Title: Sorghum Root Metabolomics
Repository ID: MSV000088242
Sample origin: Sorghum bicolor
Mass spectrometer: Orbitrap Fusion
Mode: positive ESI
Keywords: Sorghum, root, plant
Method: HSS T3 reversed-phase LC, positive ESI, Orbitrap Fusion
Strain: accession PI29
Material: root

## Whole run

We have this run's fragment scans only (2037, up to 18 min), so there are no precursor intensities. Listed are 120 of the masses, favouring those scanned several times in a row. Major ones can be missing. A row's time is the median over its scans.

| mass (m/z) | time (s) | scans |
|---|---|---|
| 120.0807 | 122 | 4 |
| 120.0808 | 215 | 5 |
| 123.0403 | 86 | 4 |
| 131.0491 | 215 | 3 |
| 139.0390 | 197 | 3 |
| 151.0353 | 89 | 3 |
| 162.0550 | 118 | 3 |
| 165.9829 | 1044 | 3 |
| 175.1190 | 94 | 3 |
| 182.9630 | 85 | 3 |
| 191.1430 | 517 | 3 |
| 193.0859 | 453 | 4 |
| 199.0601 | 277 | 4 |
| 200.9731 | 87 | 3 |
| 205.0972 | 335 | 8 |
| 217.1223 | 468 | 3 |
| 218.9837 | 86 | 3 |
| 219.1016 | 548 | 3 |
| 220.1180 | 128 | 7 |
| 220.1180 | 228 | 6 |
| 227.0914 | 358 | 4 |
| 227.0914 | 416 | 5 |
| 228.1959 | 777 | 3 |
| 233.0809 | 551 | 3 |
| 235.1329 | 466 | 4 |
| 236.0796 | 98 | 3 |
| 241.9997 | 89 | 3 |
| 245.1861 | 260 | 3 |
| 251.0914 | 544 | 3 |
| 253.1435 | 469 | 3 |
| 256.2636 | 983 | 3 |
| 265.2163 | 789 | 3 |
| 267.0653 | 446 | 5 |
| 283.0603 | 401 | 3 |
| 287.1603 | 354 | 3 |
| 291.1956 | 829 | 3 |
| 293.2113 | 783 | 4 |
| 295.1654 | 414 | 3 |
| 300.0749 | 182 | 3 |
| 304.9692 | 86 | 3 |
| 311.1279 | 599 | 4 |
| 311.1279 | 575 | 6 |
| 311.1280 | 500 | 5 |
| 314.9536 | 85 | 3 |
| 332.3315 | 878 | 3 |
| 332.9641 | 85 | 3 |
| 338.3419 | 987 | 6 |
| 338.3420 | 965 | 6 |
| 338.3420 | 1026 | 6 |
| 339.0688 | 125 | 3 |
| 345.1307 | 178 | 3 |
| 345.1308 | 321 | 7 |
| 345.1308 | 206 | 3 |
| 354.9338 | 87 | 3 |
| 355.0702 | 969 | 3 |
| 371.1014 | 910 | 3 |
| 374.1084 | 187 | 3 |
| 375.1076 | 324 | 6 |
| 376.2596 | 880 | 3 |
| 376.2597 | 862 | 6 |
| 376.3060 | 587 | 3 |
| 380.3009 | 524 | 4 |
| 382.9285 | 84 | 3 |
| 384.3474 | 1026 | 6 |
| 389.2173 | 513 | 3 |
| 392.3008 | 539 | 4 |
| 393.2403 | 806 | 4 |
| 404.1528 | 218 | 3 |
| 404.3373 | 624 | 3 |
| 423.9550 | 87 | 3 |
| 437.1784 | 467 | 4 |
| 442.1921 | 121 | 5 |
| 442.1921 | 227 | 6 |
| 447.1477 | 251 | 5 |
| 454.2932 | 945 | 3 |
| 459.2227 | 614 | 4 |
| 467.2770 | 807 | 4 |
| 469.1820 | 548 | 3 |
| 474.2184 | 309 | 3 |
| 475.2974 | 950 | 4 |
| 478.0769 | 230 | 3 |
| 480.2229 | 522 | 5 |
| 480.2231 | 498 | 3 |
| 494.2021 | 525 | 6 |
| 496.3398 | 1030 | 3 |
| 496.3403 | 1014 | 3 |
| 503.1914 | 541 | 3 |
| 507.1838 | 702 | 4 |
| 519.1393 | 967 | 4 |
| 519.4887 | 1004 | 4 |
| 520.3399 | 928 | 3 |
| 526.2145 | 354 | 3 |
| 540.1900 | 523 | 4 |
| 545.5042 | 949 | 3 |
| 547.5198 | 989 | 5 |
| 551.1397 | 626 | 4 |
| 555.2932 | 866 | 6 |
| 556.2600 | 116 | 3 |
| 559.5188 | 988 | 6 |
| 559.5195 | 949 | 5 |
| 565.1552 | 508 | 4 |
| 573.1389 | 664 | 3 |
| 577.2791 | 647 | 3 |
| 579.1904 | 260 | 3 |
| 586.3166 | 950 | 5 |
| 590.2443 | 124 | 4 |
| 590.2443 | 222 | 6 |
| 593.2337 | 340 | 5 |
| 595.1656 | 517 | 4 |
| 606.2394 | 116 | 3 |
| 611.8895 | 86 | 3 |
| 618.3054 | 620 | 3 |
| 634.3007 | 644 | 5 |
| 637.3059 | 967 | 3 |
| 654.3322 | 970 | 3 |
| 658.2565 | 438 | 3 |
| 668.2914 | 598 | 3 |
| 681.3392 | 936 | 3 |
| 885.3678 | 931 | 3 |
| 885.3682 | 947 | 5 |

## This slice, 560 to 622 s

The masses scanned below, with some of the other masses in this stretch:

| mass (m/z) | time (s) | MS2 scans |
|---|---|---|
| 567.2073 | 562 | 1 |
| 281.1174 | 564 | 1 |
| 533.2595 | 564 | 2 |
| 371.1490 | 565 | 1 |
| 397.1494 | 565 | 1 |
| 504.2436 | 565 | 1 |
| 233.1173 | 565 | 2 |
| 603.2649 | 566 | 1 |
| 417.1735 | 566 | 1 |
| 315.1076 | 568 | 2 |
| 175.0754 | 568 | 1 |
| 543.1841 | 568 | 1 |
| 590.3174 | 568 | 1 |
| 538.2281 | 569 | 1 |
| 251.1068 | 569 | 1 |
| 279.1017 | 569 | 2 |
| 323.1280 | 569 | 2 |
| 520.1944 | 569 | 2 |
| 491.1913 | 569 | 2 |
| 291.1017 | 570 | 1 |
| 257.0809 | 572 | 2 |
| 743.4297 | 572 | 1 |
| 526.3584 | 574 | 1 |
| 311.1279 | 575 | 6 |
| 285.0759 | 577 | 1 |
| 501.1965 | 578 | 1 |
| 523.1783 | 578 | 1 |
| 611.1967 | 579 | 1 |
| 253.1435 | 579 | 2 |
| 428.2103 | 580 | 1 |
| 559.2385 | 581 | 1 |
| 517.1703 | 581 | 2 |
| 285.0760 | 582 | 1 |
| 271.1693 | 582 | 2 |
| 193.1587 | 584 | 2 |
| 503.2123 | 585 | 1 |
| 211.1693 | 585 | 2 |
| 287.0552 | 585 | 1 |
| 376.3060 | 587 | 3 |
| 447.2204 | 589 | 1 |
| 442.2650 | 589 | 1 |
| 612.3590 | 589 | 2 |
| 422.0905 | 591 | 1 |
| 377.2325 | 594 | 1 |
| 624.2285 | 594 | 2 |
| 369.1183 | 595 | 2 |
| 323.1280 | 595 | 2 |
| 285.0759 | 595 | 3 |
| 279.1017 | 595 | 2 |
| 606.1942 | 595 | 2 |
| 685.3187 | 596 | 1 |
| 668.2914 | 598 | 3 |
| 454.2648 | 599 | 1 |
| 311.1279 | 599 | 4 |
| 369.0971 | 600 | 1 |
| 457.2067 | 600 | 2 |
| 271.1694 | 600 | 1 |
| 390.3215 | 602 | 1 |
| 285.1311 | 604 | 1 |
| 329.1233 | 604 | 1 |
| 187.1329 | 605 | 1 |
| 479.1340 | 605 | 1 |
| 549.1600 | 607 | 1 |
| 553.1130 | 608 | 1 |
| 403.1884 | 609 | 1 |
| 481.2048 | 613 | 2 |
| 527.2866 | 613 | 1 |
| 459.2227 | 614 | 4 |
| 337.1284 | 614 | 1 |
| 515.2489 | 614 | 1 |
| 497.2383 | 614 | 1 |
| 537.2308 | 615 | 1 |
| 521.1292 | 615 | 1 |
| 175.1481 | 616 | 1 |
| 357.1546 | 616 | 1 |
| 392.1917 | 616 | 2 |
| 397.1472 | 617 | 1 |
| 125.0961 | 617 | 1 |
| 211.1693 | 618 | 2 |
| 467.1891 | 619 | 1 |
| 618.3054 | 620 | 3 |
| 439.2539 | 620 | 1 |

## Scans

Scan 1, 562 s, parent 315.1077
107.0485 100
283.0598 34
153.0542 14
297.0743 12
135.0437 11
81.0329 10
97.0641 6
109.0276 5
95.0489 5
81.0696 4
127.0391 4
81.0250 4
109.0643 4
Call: Likely formula C14H18O8 ([M+H]+, ion C14H19O8+). Estimated probability 0.71.
Assigned peaks: 81.0329 C5H5O+; 81.0696 C6H9+; 95.0489 C6H7O+; 97.0641 C6H9O+; 107.0485 C7H7O+; 109.0276 C6H5O2+; 135.0437 C8H7O2+; 153.0542 C8H9O3+

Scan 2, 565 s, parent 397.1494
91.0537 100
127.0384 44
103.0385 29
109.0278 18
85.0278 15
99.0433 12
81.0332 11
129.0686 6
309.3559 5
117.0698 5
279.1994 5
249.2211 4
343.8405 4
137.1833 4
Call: The ion is C19H25O9+. Estimated probability 0.99.
Assigned peaks: 81.0332 C5H5O+; 85.0278 C4H5O2+; 91.0537 C7H7+; 99.0433 C5H7O2+; 103.0385 C4H7O3+; 109.0278 C6H5O2+; 117.0698 C9H9+; 127.0384 C6H7O3+; 129.0686 C10H9+

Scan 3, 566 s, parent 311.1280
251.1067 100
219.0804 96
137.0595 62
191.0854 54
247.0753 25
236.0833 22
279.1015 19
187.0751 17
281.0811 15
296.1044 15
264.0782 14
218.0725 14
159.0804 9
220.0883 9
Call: The ion is C19H19O4+. Estimated probability 1.00.
Assigned peaks: 137.0595 C8H9O2+; 159.0804 C11H11O+; 187.0751 C12H11O2+; 191.0854 C15H11+; 218.0725 C16H10O+•; 219.0804 C16H11O+; 247.0753 C17H11O2+

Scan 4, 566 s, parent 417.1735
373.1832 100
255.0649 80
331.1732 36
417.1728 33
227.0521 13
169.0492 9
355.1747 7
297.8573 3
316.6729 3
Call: Likely formula C17H30O10 ([M+Na]+, ion C17H30NaO10+).

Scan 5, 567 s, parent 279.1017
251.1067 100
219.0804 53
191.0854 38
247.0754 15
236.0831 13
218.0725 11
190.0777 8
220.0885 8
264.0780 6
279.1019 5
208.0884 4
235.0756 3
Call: The ion is C18H15O3+. Estimated probability 1.00.
Assigned peaks: 191.0854 C15H11+; 218.0725 C16H10O+•; 219.0804 C16H11O+; 236.0831 C16H12O2+•; 279.1019 C18H15O3+ precursor

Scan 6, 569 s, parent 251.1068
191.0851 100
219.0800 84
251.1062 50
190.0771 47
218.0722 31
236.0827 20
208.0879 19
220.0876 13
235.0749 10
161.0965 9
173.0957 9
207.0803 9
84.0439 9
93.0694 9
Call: The ion is C17H15O2+. Estimated probability 1.00.
Assigned peaks: 93.0694 C7H9+; 190.0771 C15H10+•; 191.0851 C15H11+; 207.0803 C15H11O+; 208.0879 C15H12O+•; 218.0722 C16H10O+•; 219.0800 C16H11O+; 220.0876 C16H12O+•; 235.0749 C16H11O2+; 236.0827 C16H12O2+•; 251.1062 C17H15O2+ precursor

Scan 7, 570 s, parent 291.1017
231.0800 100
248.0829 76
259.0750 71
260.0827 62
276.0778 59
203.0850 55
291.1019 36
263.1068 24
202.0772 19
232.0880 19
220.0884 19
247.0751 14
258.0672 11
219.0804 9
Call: The ion is C19H15O3+. Estimated probability 1.00.
Assigned peaks: 202.0772 C16H10+•; 203.0850 C16H11+; 219.0804 C16H11O+; 231.0800 C17H11O+; 232.0880 C17H12O+•; 247.0751 C17H11O2+; 248.0829 C17H12O2+•; 258.0672 C18H10O2+•; 259.0750 C18H11O2+; 260.0827 C18H12O2+•; 276.0778 C18H12O3+•; 291.1019 C19H15O3+ precursor

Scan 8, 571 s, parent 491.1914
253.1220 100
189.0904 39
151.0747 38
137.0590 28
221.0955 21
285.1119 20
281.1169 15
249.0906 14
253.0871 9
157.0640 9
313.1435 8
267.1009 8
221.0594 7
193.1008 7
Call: Tentative composition C25H31O10+. Estimated probability 0.78.
Assigned peaks: 137.0590 C8H9O2+; 151.0747 C9H11O2+; 157.0640 C11H9O+; 189.0904 C12H13O2+; 193.1008 C15H13+; 221.0594 C15H9O2+; 221.0955 C16H13O+; 249.0906 C17H13O2+; 253.1220 C17H17O2+; 267.1009 C17H15O3+; 281.1169 C18H17O3+; 285.1119 C17H17O4+

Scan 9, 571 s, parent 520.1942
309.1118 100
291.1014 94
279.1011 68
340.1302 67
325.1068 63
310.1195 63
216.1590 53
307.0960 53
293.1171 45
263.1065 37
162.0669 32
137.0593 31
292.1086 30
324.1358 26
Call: Mass differences fit C6H12O6 to 340.1302. By mass alone: 137.0593 C8H9O2+. Formula: undetermined. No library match.

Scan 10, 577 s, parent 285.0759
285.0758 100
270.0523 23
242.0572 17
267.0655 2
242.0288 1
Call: The ion is C16H13O5+.

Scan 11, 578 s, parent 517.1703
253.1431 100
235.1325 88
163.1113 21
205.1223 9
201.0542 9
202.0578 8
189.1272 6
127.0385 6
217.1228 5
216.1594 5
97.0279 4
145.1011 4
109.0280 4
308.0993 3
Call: The ion is C26H29O11+. A better scan would help confirm this. Estimated probability 0.94.
Possible structures for C26H30O12 [M+H-H2O]+ (probability): Aegineoside, COc1cc(C2Oc3c(OC)cc(C=CC(=O)O)cc3C2CO)ccc1OC1OC(CO)C(O)C(O)C1O, p=0.16; none of these, p=0.84
Assigned peaks: 97.0279 C5H5O2+; 127.0385 C6H7O3+; 163.1113 C11H15O+; 189.1272 C13H17O+; 201.0542 C12H9O3+; 205.1223 C13H17O2+; 235.1325 C14H19O3+; 253.1431 C14H21O4+

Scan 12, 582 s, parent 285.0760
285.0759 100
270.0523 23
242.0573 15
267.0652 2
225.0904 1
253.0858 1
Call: The ion is C16H13O5+.

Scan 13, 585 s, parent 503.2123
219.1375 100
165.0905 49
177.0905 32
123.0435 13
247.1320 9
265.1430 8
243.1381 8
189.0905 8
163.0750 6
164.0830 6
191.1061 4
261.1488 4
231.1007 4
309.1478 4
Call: Tentative composition C23H35O12+. Estimated probability 0.66.
Assigned peaks: 123.0435 C7H7O2+; 163.0750 C10H11O2+; 165.0905 C10H13O2+; 177.0905 C11H13O2+; 189.0905 C12H13O2+; 191.1061 C12H15O2+; 219.1375 C14H19O2+; 247.1320 C15H19O3+; 265.1430 C15H21O4+

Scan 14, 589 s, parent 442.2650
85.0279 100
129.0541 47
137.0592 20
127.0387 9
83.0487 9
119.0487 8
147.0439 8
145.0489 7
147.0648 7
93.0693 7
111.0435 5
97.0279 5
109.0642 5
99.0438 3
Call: Likely formula C19H36O10 ([M+NH4]+, ion C19H40NO10+). Estimated probability 0.96. Likely class: Fatty Acyls.
Assigned peaks: 83.0487 C5H7O+; 85.0279 C4H5O2+; 93.0693 C7H9+; 97.0279 C5H5O2+; 109.0642 C7H9O+; 111.0435 C6H7O2+; 119.0487 C8H7O+; 127.0387 C6H7O3+; 129.0541 C6H9O3+; 137.0592 C8H9O2+; 145.0489 C6H9O4+; 147.0439 C9H7O2+; 147.0648 C6H11O4+

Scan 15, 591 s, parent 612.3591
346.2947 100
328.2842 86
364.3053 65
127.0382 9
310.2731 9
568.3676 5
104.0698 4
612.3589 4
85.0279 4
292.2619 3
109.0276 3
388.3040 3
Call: Likely formula C28H53NO13 ([M+H]+, ion C28H54NO13+). Estimated probability 0.86.
Assigned peaks: 104.0698 C4H10NO2+; 127.0382 C6H7O3+; 310.2731 C19H36NO2+; 328.2842 C19H38NO3+; 346.2947 C19H40NO4+; 364.3053 C19H42NO5+; 568.3676 C27H54NO11+; 612.3589 C28H54NO13+ precursor

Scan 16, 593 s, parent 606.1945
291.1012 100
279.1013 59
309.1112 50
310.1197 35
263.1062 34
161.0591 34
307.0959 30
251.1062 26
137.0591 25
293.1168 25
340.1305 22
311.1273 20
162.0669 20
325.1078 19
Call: By mass alone: 137.0591 C8H9O2+. Candidate ion formulas, none certain: C30H33NNaO11+, score 0.17. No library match.

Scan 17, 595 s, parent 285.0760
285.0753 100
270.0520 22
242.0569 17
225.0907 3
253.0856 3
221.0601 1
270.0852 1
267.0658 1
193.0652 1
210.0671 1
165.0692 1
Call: [M+H]+ of C16H12O5; a weak lead is Acacetin, COc1ccc(-c2cc(=O)c3c(O)cc(O)cc3o2)cc1 or something close to it. Estimated probability 0.52.
Possible structures for C16H12O5 [M+H]+ (probability): Acacetin, COc1ccc(-c2cc(=O)c3c(O)cc(O)cc3o2)cc1, p=0.20; Genkwanin, COc1cc(O)c2c(=O)cc(-c3ccc(O)cc3)oc2c1, p=0.08; none of these, p=0.72
Assigned peaks: 242.0569 C14H10O4+•; 270.0520 C15H10O5+•; 285.0753 C16H13O5+ precursor

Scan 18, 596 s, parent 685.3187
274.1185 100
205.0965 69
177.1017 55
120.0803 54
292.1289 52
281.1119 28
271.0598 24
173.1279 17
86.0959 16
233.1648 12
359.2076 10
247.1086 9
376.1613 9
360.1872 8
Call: Likely formula C33H44N6O10 ([M+H]+, ion C33H45N6O10+). Estimated probability 0.96. Likely class: Peptidomimetics.
Possible structures for C33H44N6O10 [M+H]+ (probability): CC(C)CC(NC(=O)C(CO)NC(=O)C(Cc1ccccc1)NC(=O)CN)C(=O)NC(Cc1ccccc1)C(=O)NC(CC(=O)O)C(=O)O (in silico), p=0.14; none of these, p=0.86
Assigned peaks: 86.0959 C5H12N+; 120.0803 C8H10N+; 173.1279 C8H17N2O2+; 177.1017 C10H13N2O+; 205.0965 C11H13N2O2+; 233.1648 C14H21N2O+; 274.1185 C16H18O4+•; 281.1119 C13H17N2O5+; 359.2076 C21H29NO4+•; 360.1872 C14H26N5O6+

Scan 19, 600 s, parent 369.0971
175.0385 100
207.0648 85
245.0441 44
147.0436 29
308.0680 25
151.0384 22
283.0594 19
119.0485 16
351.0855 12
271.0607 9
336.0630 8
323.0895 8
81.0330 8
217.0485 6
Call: Likely formula C20H16O7 ([M+H]+, ion C20H17O7+). Estimated probability 0.76.
Assigned peaks: 81.0330 C5H5O+; 119.0485 C8H7O+; 147.0436 C9H7O2+; 151.0384 C8H7O3+; 175.0385 C10H7O3+; 207.0648 C11H11O4+; 217.0485 C12H9O4+; 245.0441 C13H9O5+; 283.0594 C16H11O5+; 323.0895 C19H15O5+; 351.0855 C20H15O6+

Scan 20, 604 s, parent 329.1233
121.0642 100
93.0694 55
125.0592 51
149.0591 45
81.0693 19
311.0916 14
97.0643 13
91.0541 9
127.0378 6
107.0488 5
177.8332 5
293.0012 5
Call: The ion is C15H21O8+. Estimated probability 1.00. Likely class: Prenol lipids.
Possible structures for C15H22O9 [M+H-H2O]+ (probability): aucubin, OCC1=CC(O)C2C=COC(OC3OC(CO)C(O)C(O)C3O)C12, p=0.49; none of these, p=0.51
Assigned peaks: 81.0693 C6H9+; 91.0541 C7H7+; 93.0694 C7H9+; 97.0643 C6H9O+; 107.0488 C7H7O+; 121.0642 C8H9O+; 125.0592 C7H9O2+; 127.0378 C6H7O3+; 149.0591 C9H9O2+

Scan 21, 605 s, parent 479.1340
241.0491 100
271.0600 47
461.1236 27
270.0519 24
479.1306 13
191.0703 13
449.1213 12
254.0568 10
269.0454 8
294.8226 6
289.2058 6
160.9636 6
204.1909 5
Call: Likely formula C26H22O9 ([M+H]+, ion C26H23O9+). Estimated probability 0.99.
Possible structures for C26H22O9 [M+H]+ (probability): COc1cc(C2Oc3ccc4c(=O)c(-c5ccc(O)cc5)coc4c3OC2CO)cc(OC)c1O (in silico), p=0.05; COc1cc(C2Oc3cc(O)c4c(=O)cc(-c5ccccc5)oc4c3OC2CO)cc(OC)c1O (in silico), p=0.05; COc1cc(C2Oc3cc4oc(-c5ccccc5)cc(=O)c4c(O)c3OC2CO)cc(OC)c1O (in silico), p=0.04; COc1cc(C2Oc3ccc(C=C4Oc5cc(O)ccc5C4=O)cc3OC2CO)cc(OC)c1O, p=0.03; COc1cc(C2Oc3cc4oc(-c5ccc(O)cc5)cc(=O)c4cc3OC2CO)cc(OC)c1O (in silico), p=0.03; none of these, p=0.80
Assigned peaks: 191.0703 C11H11O3+; 241.0491 C14H9O4+; 270.0519 C15H10O5+•; 449.1213 C25H21O8+; 479.1306 C26H23O9+ precursor

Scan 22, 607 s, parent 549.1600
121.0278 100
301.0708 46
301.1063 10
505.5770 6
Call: Tentative composition C26H29O13+. Estimated probability 0.59.
Assigned peaks: 121.0278 C7H5O2+; 301.1063 C17H17O5+

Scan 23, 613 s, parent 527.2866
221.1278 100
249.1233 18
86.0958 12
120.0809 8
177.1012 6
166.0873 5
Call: The ion is C28H39N4O6+. Estimated probability 1.00.
Assigned peaks: 86.0958 C5H12N+; 120.0809 C8H10N+; 177.1012 C10H13N2O+; 221.1278 C12H17N2O2+; 249.1233 C13H17N2O3+

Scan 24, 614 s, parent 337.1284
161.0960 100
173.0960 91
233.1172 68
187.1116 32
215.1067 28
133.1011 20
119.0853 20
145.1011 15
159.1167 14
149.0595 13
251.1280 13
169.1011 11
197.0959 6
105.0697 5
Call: Likely formula C17H20O7 ([M+H]+, ion C17H21O7+). Estimated probability 0.96.
Assigned peaks: 105.0697 C8H9+; 119.0853 C9H11+; 133.1011 C10H13+; 145.1011 C11H13+; 149.0595 C9H9O2+; 159.1167 C12H15+; 161.0960 C11H13O+; 169.1011 C13H13+; 173.0960 C12H13O+; 187.1116 C13H15O+; 197.0959 C14H13O+; 215.1067 C14H15O2+; 233.1172 C14H17O3+

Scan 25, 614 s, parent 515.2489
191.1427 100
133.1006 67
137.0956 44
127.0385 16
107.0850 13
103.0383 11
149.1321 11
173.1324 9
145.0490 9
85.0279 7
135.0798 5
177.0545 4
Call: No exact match. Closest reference: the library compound, CC1=C(C=CC(C)OC2OC(CO)C(O)C(O)C2OC2OCC(O)(CO)C2O)C(C)(C)CC(=O)C1 ([M+H]+ 503.2487), shifted by +12.0000 (+C). Formula C25H38O11, [M+H]+. The scaffold is a hypothesis.
Assigned peaks: 85.0279 C4H5O2+; 107.0850 C8H11+; 133.1006 C10H13+; 135.0798 C9H11O+; 137.0956 C9H13O+; 145.0490 C6H9O4+; 149.1321 C11H17+; 173.1324 C13H17+; 191.1427 C13H19O+

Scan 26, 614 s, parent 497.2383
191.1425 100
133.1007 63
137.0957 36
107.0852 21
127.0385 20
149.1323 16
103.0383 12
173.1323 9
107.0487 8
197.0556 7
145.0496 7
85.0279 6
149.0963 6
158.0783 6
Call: Comes out with scan 25, and the two masses fit one molecule, C25H38O11, as [M+H]+ there and [M+H-H2O]+ here. That would make the ion C25H37O10+.
Assigned peaks: 85.0279 C4H5O2+; 103.0383 C4H7O3+; 107.0487 C7H7O+; 107.0852 C8H11+; 127.0385 C6H7O3+; 133.1007 C10H13+; 137.0957 C9H13O+; 145.0496 C6H9O4+; 149.0963 C10H13O+; 149.1323 C11H17+; 173.1323 C13H17+; 191.1425 C13H19O+

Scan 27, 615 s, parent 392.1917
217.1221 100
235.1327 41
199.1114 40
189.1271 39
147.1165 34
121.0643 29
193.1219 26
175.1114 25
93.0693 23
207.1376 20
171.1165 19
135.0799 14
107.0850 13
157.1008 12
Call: [M+NH4]+ of C17H26O9; probably CC(CC=CCC(C)C(CC(=O)O)OC(=O)CC(=O)O)C(O)CC(=O)O or a near isomer. Estimated probability 0.73.
Assigned peaks: 93.0693 C7H9+; 107.0850 C8H11+; 121.0643 C8H9O+; 135.0799 C9H11O+; 147.1165 C11H15+; 157.1008 C12H13+; 171.1165 C13H15+; 175.1114 C12H15O+; 189.1271 C13H17O+; 193.1219 C12H17O2+; 199.1114 C14H15O+; 207.1376 C13H19O2+; 217.1221 C14H17O2+; 235.1327 C14H19O3+

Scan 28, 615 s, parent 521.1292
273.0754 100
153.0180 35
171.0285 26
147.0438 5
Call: The ion is C24H25O13+. Estimated probability 1.00. Likely class: Flavonoids.
Assigned peaks: 147.0438 C9H7O2+; 153.0180 C7H5O4+; 171.0285 C7H7O5+; 273.0754 C15H13O5+

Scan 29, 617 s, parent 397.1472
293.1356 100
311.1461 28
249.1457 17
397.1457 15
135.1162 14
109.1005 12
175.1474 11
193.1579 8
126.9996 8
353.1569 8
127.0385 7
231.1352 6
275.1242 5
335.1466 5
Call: Comes out with scan 27, and the two masses fit one molecule, C17H26O9, as [M+NH4]+ there and [M+Na]+ here. So this ion is probably C17H26NaO9+.
Assigned peaks: 109.1005 C8H13+; 126.9996 C3H4NaO4+; 127.0385 C6H7O3+; 135.1162 C10H15+; 175.1474 C13H19+; 193.1579 C13H21O+; 231.1352 C13H20NaO2+; 249.1457 C13H22NaO3+; 275.1242 C14H20NaO4+; 293.1356 C14H22NaO5+; 311.1461 C14H24NaO6+; 397.1457 C17H26NaO9+ precursor

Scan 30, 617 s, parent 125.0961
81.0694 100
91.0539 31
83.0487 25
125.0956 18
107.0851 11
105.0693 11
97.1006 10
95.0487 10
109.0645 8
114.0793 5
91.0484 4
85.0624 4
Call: The ion is C8H13O+. Estimated probability 1.00.
Assigned peaks: 81.0694 C6H9+; 83.0487 C5H7O+; 91.0539 C7H7+; 95.0487 C6H7O+; 97.1006 C7H13+; 107.0851 C8H11+; 109.0645 C7H9O+; 125.0956 C8H13O+ precursor

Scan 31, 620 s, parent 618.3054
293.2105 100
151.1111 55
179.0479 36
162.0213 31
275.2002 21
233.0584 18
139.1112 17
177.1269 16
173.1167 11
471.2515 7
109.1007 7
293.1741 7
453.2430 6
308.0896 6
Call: Likely formula C28H47N3O10S ([M+H]+, ion C28H48N3O10S+). Estimated probability 0.93. Likely class: Carboxylic acids and derivatives.
Possible structures for C28H47N3O10S [M+H]+ (probability): CCCCCC(=O)C=CC(SCC(NC(=O)CCC(N)C(=O)O)C(=O)NCC(=O)O)C(O)CCCCCCCC(=O)O (in silico), p=0.13; CCCCCC(=O)CC(SCC(NC(=O)CCC(N)C(=O)O)C(=O)NCC(=O)O)C1OC1CCCCCCCC(=O)O (in silico), p=0.03; none of these, p=0.84
Assigned peaks: 109.1007 C8H13+; 139.1112 C9H15O+; 151.1111 C10H15O+; 162.0213 C5H8NO3S+; 173.1167 C9H17O3+; 177.1269 C12H17O+; 275.2002 C18H27O2+; 293.1741 C17H25O4+; 293.2105 C18H29O3+; 453.2430 C19H37N2O10+; 471.2515 C23H39N2O6S+

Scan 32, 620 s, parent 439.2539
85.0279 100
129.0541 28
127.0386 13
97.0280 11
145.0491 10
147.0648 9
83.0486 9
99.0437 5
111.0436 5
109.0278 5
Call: Likely formula C20H38O10 ([M+H]+, ion C20H39O10+). Estimated probability 0.97. Likely class: Fatty Acyls.
Possible structures for C20H38O10 [M+H]+ (probability): CCCCCCCCOC1OC(CO)C(O)C(O)C1OC1OC(C)C(O)C(O)C1O, p=0.11; CCCCCCCCOC1OC(CO)C(OC2OC(C)C(O)C(O)C2O)C(O)C1O, p=0.04; CCCCCCCCOC1OC(COC2OC(C)C(O)C(O)C2O)C(O)C(O)C1O, p=0.04; CCCCCCCCOC1OC(CO)C(O)C(OC2OC(C)C(O)C(O)C2O)C1O, p=0.03; none of these, p=0.78
Assigned peaks: 83.0486 C5H7O+; 85.0279 C4H5O2+; 97.0280 C5H5O2+; 99.0437 C5H7O2+; 109.0278 C6H5O2+; 111.0436 C6H7O2+; 127.0386 C6H7O3+; 129.0541 C6H9O3+; 145.0491 C6H9O4+; 147.0648 C6H11O4+

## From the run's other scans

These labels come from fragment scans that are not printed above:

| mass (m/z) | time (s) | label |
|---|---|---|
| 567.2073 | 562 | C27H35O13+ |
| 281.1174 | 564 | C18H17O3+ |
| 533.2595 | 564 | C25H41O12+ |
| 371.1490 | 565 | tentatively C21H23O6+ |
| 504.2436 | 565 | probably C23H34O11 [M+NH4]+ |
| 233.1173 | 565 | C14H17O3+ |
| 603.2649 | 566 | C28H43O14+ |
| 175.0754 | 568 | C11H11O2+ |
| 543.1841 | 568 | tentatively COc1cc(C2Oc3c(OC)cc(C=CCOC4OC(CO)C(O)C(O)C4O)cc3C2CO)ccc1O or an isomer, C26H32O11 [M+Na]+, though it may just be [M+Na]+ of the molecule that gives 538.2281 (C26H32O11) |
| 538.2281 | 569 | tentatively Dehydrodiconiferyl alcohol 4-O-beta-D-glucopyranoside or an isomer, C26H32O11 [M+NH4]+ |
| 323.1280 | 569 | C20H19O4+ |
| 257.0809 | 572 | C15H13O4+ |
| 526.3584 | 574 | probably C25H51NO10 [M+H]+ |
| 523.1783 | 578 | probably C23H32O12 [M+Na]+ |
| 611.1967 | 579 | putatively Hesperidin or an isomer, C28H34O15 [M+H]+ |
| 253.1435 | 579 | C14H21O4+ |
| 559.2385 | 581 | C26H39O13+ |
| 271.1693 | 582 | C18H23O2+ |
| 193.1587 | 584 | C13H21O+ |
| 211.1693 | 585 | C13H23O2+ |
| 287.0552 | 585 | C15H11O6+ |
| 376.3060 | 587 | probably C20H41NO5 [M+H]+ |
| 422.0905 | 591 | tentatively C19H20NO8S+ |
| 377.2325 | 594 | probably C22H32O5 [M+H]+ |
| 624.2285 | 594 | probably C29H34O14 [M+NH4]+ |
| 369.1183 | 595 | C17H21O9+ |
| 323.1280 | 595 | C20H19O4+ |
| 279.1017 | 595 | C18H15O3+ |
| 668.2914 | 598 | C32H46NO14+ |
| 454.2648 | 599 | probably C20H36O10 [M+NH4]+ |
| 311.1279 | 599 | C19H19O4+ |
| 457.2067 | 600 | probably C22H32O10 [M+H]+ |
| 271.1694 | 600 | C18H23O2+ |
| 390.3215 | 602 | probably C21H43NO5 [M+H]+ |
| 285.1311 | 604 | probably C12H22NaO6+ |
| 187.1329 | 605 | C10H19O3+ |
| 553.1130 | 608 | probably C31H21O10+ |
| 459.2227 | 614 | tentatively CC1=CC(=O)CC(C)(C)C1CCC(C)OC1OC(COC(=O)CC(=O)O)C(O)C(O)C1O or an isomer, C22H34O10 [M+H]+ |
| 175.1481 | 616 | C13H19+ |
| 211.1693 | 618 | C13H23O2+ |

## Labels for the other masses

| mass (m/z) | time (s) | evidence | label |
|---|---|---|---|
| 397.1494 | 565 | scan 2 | C19H25O9+ |
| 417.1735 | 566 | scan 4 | probably C17H30O10 [M+Na]+ |
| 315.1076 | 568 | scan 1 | probably C14H18O8 [M+H]+ |
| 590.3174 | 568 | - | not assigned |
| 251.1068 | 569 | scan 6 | C17H15O2+ |
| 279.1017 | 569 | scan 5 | C18H15O3+ |
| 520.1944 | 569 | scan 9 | not assigned |
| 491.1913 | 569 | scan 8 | tentatively C25H31O10+ |
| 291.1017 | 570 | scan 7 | C19H15O3+ |
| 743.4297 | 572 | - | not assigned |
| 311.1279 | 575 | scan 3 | C19H19O4+ |
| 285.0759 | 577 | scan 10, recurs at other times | probably C16H13O5+ (perhaps background, or a peak's tail) |
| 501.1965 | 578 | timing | probably [M+H]+ of the molecule that gives 523.1783 (C23H32O12) |
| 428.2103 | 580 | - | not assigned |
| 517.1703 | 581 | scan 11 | probably C26H29O11+ |
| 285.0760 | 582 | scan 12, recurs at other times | probably C16H13O5+ (perhaps background, or a peak's tail) |
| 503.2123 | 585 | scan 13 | tentatively C23H35O12+ |
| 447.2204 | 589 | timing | probably [M+Na]+ of the molecule that gives 442.2650 (C19H36O10) |
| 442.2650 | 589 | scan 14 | probably C19H36O10 [M+NH4]+ |
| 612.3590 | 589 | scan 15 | probably C28H53NO13 [M+H]+ |
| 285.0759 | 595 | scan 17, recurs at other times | tentatively Acacetin or an isomer, C16H12O5 [M+H]+ (perhaps background, or a peak's tail) |
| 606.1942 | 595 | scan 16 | not assigned |
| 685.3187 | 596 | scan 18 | probably C33H44N6O10 [M+H]+ |
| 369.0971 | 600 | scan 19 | probably C20H16O7 [M+H]+ |
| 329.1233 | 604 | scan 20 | C15H21O8+ |
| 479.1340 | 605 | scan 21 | probably C26H22O9 [M+H]+ |
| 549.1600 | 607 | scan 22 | tentatively C26H29O13+ |
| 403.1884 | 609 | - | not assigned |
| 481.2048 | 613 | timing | probably [M+Na]+ of the molecule that gives 459.2227 (C22H34O10) |
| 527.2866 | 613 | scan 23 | C28H39N4O6+ |
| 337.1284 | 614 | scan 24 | probably C17H20O7 [M+H]+ |
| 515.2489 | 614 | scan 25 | probably C25H38O11 [M+H]+ |
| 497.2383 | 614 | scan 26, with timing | probably [M+H-H2O]+ of the molecule that gives 515.2489 (C25H38O11) |
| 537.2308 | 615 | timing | probably [M+Na]+ of the molecule that gives 515.2489 (C25H38O11) |
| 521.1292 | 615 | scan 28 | C24H25O13+ |
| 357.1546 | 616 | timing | probably [M+H-H2O]+ of the molecule that gives 392.1917 (C17H26O9) |
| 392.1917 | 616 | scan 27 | likely CC(CC=CCC(C)C(CC(=O)O)OC(=O)CC(=O)O)C(O)CC(=O)O or an isomer, C17H26O9 [M+NH4]+ |
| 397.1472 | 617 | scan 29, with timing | probably [M+Na]+ of the molecule that gives 392.1917 (C17H26O9) |
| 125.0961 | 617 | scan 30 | C8H13O+ |
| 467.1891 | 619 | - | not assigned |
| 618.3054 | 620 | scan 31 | probably C28H47N3O10S [M+H]+ |
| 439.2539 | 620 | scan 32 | probably C20H38O10 [M+H]+ |

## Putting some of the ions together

- At 578 s, 2 masses probably come from one molecule, C23H32O12: 523.1783 [M+Na]+ and 501.1965 [M+H]+.
- At 589 s, 2 masses probably come from one molecule, C19H36O10: 442.2650 [M+NH4]+ and 447.2204 [M+Na]+.
- At 614 s, 2 masses probably come from one molecule, tentatively CC1=CC(=O)CC(C)(C)C1CCC(C)OC1OC(COC(=O)CC(=O)O)C(O)C(O)C1O or an isomer (C22H34O10): 459.2227 [M+H]+ and 481.2048 [M+Na]+.
- At 614 s, 3 masses probably come from one molecule, C25H38O11: 515.2489 [M+H]+, 537.2308 [M+Na]+ and 497.2383 [M+H-H2O]+.
- At 616 s, 3 masses probably come from one molecule, likely CC(CC=CCC(C)C(CC(=O)O)OC(=O)CC(=O)O)C(O)CC(=O)O or an isomer (C17H26O9): 392.1917 [M+NH4]+, 397.1472 [M+Na]+ and 357.1546 [M+H-H2O]+.